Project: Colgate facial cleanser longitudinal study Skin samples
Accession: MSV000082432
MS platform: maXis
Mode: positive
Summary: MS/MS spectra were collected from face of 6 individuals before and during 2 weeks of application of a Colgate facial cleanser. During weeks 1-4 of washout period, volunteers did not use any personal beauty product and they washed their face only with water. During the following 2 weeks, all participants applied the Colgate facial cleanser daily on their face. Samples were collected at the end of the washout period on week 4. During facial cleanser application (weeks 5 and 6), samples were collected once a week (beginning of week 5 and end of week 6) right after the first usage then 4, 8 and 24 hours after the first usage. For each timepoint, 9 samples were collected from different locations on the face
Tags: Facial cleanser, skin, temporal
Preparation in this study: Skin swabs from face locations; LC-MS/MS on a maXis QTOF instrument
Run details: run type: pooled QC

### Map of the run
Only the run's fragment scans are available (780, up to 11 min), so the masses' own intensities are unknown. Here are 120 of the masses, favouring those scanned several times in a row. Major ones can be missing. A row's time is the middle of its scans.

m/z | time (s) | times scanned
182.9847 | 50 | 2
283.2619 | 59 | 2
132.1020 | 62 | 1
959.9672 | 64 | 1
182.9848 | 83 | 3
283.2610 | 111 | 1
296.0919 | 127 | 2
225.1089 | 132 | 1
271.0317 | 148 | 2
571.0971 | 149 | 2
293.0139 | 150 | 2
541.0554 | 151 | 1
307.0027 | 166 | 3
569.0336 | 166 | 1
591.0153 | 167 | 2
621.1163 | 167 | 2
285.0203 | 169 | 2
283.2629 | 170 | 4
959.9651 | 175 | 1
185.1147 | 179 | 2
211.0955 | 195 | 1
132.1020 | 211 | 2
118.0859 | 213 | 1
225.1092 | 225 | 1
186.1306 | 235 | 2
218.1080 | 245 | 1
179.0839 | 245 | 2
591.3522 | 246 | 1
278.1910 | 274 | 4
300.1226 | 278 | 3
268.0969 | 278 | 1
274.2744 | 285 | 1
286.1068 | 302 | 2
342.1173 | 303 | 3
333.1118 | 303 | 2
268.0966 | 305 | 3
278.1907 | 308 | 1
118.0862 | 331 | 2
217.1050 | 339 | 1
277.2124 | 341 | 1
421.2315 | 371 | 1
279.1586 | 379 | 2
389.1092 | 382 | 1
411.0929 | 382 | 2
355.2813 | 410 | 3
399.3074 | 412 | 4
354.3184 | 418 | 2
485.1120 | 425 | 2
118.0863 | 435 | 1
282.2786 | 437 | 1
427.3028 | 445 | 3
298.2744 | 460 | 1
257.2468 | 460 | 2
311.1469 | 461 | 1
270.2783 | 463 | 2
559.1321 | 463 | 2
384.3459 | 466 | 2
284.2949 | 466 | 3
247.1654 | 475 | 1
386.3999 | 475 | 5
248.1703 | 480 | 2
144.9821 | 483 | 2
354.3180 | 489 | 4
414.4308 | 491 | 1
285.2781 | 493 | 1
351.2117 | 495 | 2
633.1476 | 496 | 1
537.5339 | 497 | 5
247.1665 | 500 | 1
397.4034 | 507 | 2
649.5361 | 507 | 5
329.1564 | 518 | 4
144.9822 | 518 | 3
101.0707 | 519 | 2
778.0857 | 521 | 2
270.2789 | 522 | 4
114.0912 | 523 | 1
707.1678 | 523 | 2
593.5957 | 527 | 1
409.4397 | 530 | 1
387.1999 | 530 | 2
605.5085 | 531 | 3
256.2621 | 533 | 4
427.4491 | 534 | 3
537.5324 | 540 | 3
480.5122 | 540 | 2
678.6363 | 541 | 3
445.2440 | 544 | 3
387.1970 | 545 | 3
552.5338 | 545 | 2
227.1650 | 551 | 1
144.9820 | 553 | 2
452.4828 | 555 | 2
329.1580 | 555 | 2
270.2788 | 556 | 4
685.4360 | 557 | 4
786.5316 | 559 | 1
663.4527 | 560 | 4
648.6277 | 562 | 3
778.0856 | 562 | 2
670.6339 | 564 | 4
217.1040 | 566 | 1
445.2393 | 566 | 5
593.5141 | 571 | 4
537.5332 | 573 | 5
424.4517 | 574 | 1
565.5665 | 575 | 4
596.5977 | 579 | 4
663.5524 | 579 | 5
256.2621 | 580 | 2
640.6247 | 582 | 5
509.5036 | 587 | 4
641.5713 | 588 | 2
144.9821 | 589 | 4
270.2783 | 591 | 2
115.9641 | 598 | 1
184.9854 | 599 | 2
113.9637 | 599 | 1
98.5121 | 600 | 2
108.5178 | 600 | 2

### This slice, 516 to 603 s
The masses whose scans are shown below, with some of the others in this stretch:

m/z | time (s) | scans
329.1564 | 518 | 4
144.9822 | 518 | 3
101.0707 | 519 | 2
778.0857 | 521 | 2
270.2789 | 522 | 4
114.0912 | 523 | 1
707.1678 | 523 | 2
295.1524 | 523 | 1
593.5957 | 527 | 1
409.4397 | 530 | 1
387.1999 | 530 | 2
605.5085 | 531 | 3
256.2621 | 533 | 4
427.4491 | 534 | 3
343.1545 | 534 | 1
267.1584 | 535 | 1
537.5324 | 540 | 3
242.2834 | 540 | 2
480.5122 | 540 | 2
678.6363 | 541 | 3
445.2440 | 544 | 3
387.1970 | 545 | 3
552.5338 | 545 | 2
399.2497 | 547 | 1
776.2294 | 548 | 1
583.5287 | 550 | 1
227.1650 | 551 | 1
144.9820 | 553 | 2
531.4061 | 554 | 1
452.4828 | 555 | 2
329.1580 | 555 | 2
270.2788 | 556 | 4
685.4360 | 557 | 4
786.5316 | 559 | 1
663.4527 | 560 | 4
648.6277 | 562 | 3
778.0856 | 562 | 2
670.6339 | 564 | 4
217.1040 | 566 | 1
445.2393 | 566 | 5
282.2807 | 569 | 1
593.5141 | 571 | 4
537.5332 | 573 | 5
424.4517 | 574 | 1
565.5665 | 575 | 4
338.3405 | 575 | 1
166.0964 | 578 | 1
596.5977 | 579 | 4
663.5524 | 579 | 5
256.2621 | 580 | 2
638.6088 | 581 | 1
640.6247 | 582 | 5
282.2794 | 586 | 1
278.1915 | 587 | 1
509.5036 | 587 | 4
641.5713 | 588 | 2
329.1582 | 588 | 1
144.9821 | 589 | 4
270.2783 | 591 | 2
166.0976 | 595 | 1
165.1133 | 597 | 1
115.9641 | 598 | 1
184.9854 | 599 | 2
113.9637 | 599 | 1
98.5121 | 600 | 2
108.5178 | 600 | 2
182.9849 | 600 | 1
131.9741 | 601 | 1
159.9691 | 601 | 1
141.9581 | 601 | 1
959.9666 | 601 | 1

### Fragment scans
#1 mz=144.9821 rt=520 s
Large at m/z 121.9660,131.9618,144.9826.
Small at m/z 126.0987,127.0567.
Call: Ion formula probably C5H2N2NaS+. This scan alone may not settle the call. Some main peaks are unassigned, so the spectrum may be mixed.

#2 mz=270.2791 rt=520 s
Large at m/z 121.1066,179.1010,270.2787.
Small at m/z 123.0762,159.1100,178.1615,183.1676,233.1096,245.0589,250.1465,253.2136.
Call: Composition C17H36NO+; not identified further. This scan alone may not settle the call. Some main peaks are unassigned, so the spectrum may be mixed.

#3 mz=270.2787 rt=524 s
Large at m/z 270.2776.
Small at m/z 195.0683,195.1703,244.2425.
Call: Ion formula probably C17H36NO+.

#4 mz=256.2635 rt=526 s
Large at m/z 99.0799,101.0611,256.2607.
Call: Ion formula probably C16H34NO+. This scan alone may not settle the call.

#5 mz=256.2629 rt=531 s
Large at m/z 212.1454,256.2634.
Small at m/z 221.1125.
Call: Ion formula probably C16H34NO+. This scan alone may not settle the call.

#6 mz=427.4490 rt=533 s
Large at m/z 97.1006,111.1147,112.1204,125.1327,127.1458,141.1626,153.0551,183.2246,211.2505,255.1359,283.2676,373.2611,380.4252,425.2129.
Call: Fragments with one fitting formula: 141.1626 C10H21+, 125.1327 C9H17+, 97.1006 C7H13+. Formula: undetermined. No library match.

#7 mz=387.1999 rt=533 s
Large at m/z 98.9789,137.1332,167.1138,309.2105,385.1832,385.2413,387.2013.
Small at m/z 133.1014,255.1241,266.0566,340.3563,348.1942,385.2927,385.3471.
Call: Fragments with one fitting formula: 137.1332 C10H17+, 133.1014 C10H13+. Formula: undetermined. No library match.

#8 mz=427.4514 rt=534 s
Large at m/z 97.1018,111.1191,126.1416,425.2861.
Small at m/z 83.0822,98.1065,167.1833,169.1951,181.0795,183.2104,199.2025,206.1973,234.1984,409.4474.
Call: Fragments with one fitting formula: 169.1951 C12H25+, 97.1018 C7H13+. Formula: undetermined. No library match.

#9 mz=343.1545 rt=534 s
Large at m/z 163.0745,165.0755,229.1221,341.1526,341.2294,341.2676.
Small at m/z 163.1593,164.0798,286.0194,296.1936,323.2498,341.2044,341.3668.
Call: Tentatively Di(propylene glycol) dibenzoate, CC(COCC(C)OC(=O)c1ccccc1)OC(=O)c1ccccc1 (C20H22O5, [M+H]+). This scan alone may not settle the call.
Fragment ions: 163.0745: C10H11O2+; 165.0755: C6H13O5+; 229.1221: C15H17O2+
Possible structures for C20H22O5 [M+H]+ (probability): Di(propylene glycol) dibenzoate, CC(COCC(C)OC(=O)c1ccccc1)OC(=O)c1ccccc1, p=0.67; 2-(2-benzoyloxypropoxy)propyl benzoate, CC(COC(=O)c1ccccc1)OCC(C)OC(=O)c1ccccc1, p=0.09; 3-(3-benzoyloxypropoxy)propyl benzoate, O=C(OCCCOCCCOC(=O)c1ccccc1)c1ccccc1, p=0.08; something else, p=0.16

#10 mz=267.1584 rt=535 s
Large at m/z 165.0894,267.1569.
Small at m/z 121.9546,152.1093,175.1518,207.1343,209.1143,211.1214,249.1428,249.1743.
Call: Ion formula probably C15H23O4+.

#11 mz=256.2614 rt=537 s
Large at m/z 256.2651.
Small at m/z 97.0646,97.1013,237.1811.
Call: Ion formula probably C16H34NO+. This scan alone may not settle the call.
Fragment ions: 97.0646: C6H9O+; 97.1013: C7H13+; 256.2651: precursor

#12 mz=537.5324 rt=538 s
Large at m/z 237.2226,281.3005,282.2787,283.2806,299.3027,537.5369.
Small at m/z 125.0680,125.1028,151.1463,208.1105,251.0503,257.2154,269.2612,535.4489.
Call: Ion formula probably C34H69N2O2+. This scan alone may not settle the call.

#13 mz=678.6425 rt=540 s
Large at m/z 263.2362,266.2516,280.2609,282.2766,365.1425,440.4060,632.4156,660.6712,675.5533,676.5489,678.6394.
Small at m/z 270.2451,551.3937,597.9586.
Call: Tentative formulas, best first: C43H84NO4+, score 0.14. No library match.

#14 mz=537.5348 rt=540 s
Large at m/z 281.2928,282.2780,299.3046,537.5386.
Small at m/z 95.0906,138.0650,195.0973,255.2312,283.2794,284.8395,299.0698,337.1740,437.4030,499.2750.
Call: Ion formula probably C34H69N2O2+.
Fragment ions: 255.2312: C16H31O2+; 281.2928: C18H37N2+; 282.2780: C18H36NO+; 299.3046: C18H39N2O+; 537.5386: precursor
Possible structures for C34H68N2O2 [M+H]+ (probability): N-[2-(hexadecanoylamino)ethyl]hexadecanamide, CCCCCCCCCCCCCCCC(=O)NCCNC(=O)CCCCCCCCCCCCCCC, p=0.25; 2-hexyl-N-[2-(2-hexyldecanoylamino)ethyl]decanamide, CCCCCCCCC(CCCCCC)C(=O)NCCNC(=O)C(CCCCCC)CCCCCCCC, p=0.05; something else, p=0.70

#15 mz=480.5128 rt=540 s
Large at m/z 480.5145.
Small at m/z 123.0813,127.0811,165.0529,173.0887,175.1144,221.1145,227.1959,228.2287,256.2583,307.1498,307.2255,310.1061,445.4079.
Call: Ion formula probably C32H66NO+. This scan alone may not settle the call.

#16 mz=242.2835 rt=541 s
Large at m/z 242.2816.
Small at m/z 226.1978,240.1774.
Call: Ion formula probably C16H36N+. This scan alone may not settle the call.

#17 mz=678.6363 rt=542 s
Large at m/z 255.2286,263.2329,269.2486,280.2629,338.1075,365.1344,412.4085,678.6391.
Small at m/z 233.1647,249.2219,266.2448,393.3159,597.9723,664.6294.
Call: Ion formula probably C43H84NO4+.

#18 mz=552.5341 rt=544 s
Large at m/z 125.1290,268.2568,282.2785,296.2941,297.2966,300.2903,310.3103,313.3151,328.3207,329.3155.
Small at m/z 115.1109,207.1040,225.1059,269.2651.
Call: Ion formula probably C35H70NO3+.
Fragment ions: 115.1109: C7H15O+; 282.2785: C18H36NO+; 296.2941: C19H38NO+; 300.2903: C18H38NO2+; 310.3103: C20H40NO+; 328.3207: C20H42NO2+

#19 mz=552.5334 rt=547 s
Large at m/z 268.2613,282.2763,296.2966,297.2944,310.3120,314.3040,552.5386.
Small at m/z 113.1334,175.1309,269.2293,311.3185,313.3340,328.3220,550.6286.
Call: Ion formula probably C35H70NO3+.
Fragment ions: 113.1334: C8H17+; 268.2613: C17H34NO+; 296.2966: C19H38NO+; 310.3120: C20H40NO+; 314.3040: C19H40NO2+; 328.3220: C20H42NO2+; 552.5386: precursor

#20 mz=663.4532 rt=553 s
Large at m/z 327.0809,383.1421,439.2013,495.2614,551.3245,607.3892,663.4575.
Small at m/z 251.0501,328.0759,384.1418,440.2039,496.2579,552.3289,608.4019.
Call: Ion C42H64O4P+, likely [M+H]+ of C42H63O4P; structure open. Likely class: Organic phosphoric acids and derivatives.
Fragment ions: 383.1421: C22H24O4P+; 439.2013: C26H32O4P+; 495.2614: C30H40O4P+; 551.3245: C34H48O4P+; 607.3892: C38H56O4P+ (loss of C4H8); 663.4575: precursor
Possible structures for C42H63O4P [M+H]+ (probability): Tris(2,4-di-tert-butylphenyl)phosphate, CC(C)(C)c1ccc(OP(=O)(Oc2ccc(C(C)(C)C)cc2C(C)(C)C)Oc2ccc(C(C)(C)C)cc2C(C)(C)C)c(C(C)(C)C)c1, p=0.31; tris(2,6-ditert-butylphenyl) phosphate, CC(C)(C)c1cccc(C(C)(C)C)c1OP(=O)(Oc1c(C(C)(C)C)cccc1C(C)(C)C)Oc1c(C(C)(C)C)cccc1C(C)(C)C, p=0.06; something else, p=0.63

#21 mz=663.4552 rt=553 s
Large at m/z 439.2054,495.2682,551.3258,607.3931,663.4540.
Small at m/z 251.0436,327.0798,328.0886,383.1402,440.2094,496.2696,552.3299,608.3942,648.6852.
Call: C42H63O4P, [M+H]+: Tris(2,4-di-tert-butylphenyl)phosphate or an isomer (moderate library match). CC(C)(C)c1ccc(OP(=O)(Oc2ccc(C(C)(C)C)cc2C(C)(C)C)Oc2ccc(C(C)(C)C)cc2C(C)(C)C)c(C(C)(C)C)c1. Class: Organic phosphoric acids and derivatives.
Fragment ions: 383.1402: C22H24O4P+; 439.2054: C26H32O4P+; 495.2682: C30H40O4P+; 551.3258: C34H48O4P+; 607.3931: C38H56O4P+ (loss of C4H8); 663.4540: precursor

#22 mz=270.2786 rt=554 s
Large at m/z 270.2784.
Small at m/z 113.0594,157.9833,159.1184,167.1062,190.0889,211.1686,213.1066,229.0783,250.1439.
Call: Ion formula probably C17H36NO+. This scan alone may not settle the call.

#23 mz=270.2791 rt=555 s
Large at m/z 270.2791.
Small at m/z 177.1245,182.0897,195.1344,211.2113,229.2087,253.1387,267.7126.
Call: Ion formula probably C17H36NO+. This scan alone may not settle the call.

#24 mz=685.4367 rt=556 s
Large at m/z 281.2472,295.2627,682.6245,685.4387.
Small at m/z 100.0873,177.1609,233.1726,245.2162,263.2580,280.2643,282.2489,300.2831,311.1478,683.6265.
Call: Appears at about the same time as scan 21, and the two masses fit one molecule, C42H63O4P, as [M+H]+ there and [M+Na]+ here. So this ion is probably C42H63NaO4P+.

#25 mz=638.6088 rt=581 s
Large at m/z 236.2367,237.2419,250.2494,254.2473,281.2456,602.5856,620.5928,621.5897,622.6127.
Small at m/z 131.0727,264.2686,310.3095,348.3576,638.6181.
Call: Likely the lipid Cer 40:1;O3 (C40H79NO4, [M+H]+).
Fragment ions: 236.2367: C16H30N+; 254.2473: C16H32NO+; 264.2686: C18H34N+; 281.2456: C18H33O2+; 310.3095: C20H40NO+; 602.5856: C40H76NO2+ (loss of 2 H2O); 620.5928: C40H78NO3+ (loss of H2O)

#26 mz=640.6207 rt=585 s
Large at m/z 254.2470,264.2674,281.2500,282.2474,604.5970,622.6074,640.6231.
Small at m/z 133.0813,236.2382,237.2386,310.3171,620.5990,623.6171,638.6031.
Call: Ion formula probably C40H82NO4+.

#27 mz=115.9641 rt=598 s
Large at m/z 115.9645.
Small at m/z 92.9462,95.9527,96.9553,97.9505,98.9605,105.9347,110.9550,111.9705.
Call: Reads as inorganic or metal-containing ion.

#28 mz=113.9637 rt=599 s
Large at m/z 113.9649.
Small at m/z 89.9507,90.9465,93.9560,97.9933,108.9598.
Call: Reads as inorganic or metal-containing ion. This scan alone may not settle the call.

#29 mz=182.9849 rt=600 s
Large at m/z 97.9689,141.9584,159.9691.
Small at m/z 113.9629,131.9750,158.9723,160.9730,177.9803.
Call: Reads as inorganic or metal-containing ion.

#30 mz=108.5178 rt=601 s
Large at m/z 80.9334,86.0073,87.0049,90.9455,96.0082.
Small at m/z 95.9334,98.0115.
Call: Reads as inorganic or metal-containing ion. This scan alone may not settle the call.

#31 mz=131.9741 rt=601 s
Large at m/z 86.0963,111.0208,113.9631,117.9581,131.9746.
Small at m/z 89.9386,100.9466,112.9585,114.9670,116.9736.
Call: Reads as inorganic or metal-containing ion. This scan alone may not settle the call.

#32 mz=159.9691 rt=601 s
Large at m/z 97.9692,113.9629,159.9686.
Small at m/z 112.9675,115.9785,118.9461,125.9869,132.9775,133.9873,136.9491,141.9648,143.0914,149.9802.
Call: Ion formula probably C4H2NO4S+. This scan alone may not settle the call.

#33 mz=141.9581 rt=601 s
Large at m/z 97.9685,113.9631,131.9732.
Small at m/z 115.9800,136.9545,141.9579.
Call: Reads as inorganic or metal-containing ion.

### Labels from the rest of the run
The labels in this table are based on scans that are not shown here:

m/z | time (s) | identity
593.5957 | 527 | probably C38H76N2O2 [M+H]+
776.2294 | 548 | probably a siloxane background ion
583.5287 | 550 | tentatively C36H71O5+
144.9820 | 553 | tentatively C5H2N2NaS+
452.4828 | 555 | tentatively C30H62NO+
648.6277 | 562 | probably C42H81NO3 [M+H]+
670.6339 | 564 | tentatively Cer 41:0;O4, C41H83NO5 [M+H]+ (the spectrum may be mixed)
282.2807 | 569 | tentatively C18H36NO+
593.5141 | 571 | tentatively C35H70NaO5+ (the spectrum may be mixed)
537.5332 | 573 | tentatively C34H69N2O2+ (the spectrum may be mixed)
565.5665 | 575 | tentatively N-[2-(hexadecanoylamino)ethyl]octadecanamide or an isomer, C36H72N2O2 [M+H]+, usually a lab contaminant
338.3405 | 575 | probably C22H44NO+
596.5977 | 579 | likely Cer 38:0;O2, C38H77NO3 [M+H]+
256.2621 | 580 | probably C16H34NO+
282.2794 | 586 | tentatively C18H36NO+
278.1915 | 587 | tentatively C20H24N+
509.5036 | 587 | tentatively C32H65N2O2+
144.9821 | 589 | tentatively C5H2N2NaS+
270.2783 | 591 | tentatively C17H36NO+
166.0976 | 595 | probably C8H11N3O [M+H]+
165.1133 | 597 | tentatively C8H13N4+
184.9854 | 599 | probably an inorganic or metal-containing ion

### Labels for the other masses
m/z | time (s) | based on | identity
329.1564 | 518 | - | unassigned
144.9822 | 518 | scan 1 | tentatively C5H2N2NaS+ (the spectrum may be mixed)
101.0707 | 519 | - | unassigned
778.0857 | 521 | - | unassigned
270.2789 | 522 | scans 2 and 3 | probably C17H36NO+ (the spectrum may be mixed)
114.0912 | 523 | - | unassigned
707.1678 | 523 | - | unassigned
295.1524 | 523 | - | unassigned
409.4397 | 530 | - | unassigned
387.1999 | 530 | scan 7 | unassigned
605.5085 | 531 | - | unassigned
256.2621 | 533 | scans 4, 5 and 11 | tentatively C16H34NO+
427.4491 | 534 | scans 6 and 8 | unassigned
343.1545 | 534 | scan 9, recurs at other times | tentatively Di(propylene glycol) dibenzoate, C20H22O5 [M+H]+, usually a lab contaminant (perhaps background, or a peak's tail)
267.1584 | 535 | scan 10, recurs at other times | tentatively C15H23O4+ (perhaps background, or a peak's tail)
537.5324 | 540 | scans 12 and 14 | tentatively C34H69N2O2+
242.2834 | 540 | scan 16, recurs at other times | tentatively C16H36N+ (perhaps background, or a peak's tail)
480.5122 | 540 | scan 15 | tentatively C32H66NO+
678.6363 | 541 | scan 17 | tentatively C43H84NO4+
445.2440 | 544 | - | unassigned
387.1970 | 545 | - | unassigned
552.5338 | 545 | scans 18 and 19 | tentatively C35H70NO3+
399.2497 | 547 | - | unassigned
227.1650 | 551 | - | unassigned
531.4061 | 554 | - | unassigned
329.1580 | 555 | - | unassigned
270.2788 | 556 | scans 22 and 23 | tentatively C17H36NO+
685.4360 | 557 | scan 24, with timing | probably [M+Na]+ of the molecule that gives 663.4527 (tentatively Tris(2,4-di-tert-butylphenyl)phosphate or an isomer), usually a lab contaminant
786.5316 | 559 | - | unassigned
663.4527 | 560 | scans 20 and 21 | tentatively Tris(2,4-di-tert-butylphenyl)phosphate or an isomer, C42H63O4P [M+H]+, usually a lab contaminant
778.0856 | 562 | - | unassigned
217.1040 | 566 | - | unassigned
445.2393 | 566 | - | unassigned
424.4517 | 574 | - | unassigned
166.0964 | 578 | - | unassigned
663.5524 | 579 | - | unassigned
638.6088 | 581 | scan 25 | likely Cer 40:1;O3, C40H79NO4 [M+H]+
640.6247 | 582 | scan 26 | tentatively C40H82NO4+
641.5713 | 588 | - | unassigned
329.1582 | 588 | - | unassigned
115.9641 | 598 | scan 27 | probably an inorganic or metal-containing ion
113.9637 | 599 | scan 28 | probably an inorganic or metal-containing ion
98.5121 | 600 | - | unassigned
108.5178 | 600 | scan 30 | probably an inorganic or metal-containing ion
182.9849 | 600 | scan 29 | probably an inorganic or metal-containing ion
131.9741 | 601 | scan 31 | probably an inorganic or metal-containing ion
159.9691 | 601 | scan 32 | tentatively C4H2NO4S+
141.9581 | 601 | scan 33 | probably an inorganic or metal-containing ion
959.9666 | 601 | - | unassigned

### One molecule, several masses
- At 560 s, 2 masses probably come from one molecule, tentatively Tris(2,4-di-tert-butylphenyl)phosphate or an isomer (C42H63O4P), usually a lab contaminant: 663.4527 [M+H]+ and 685.4360 [M+Na]+.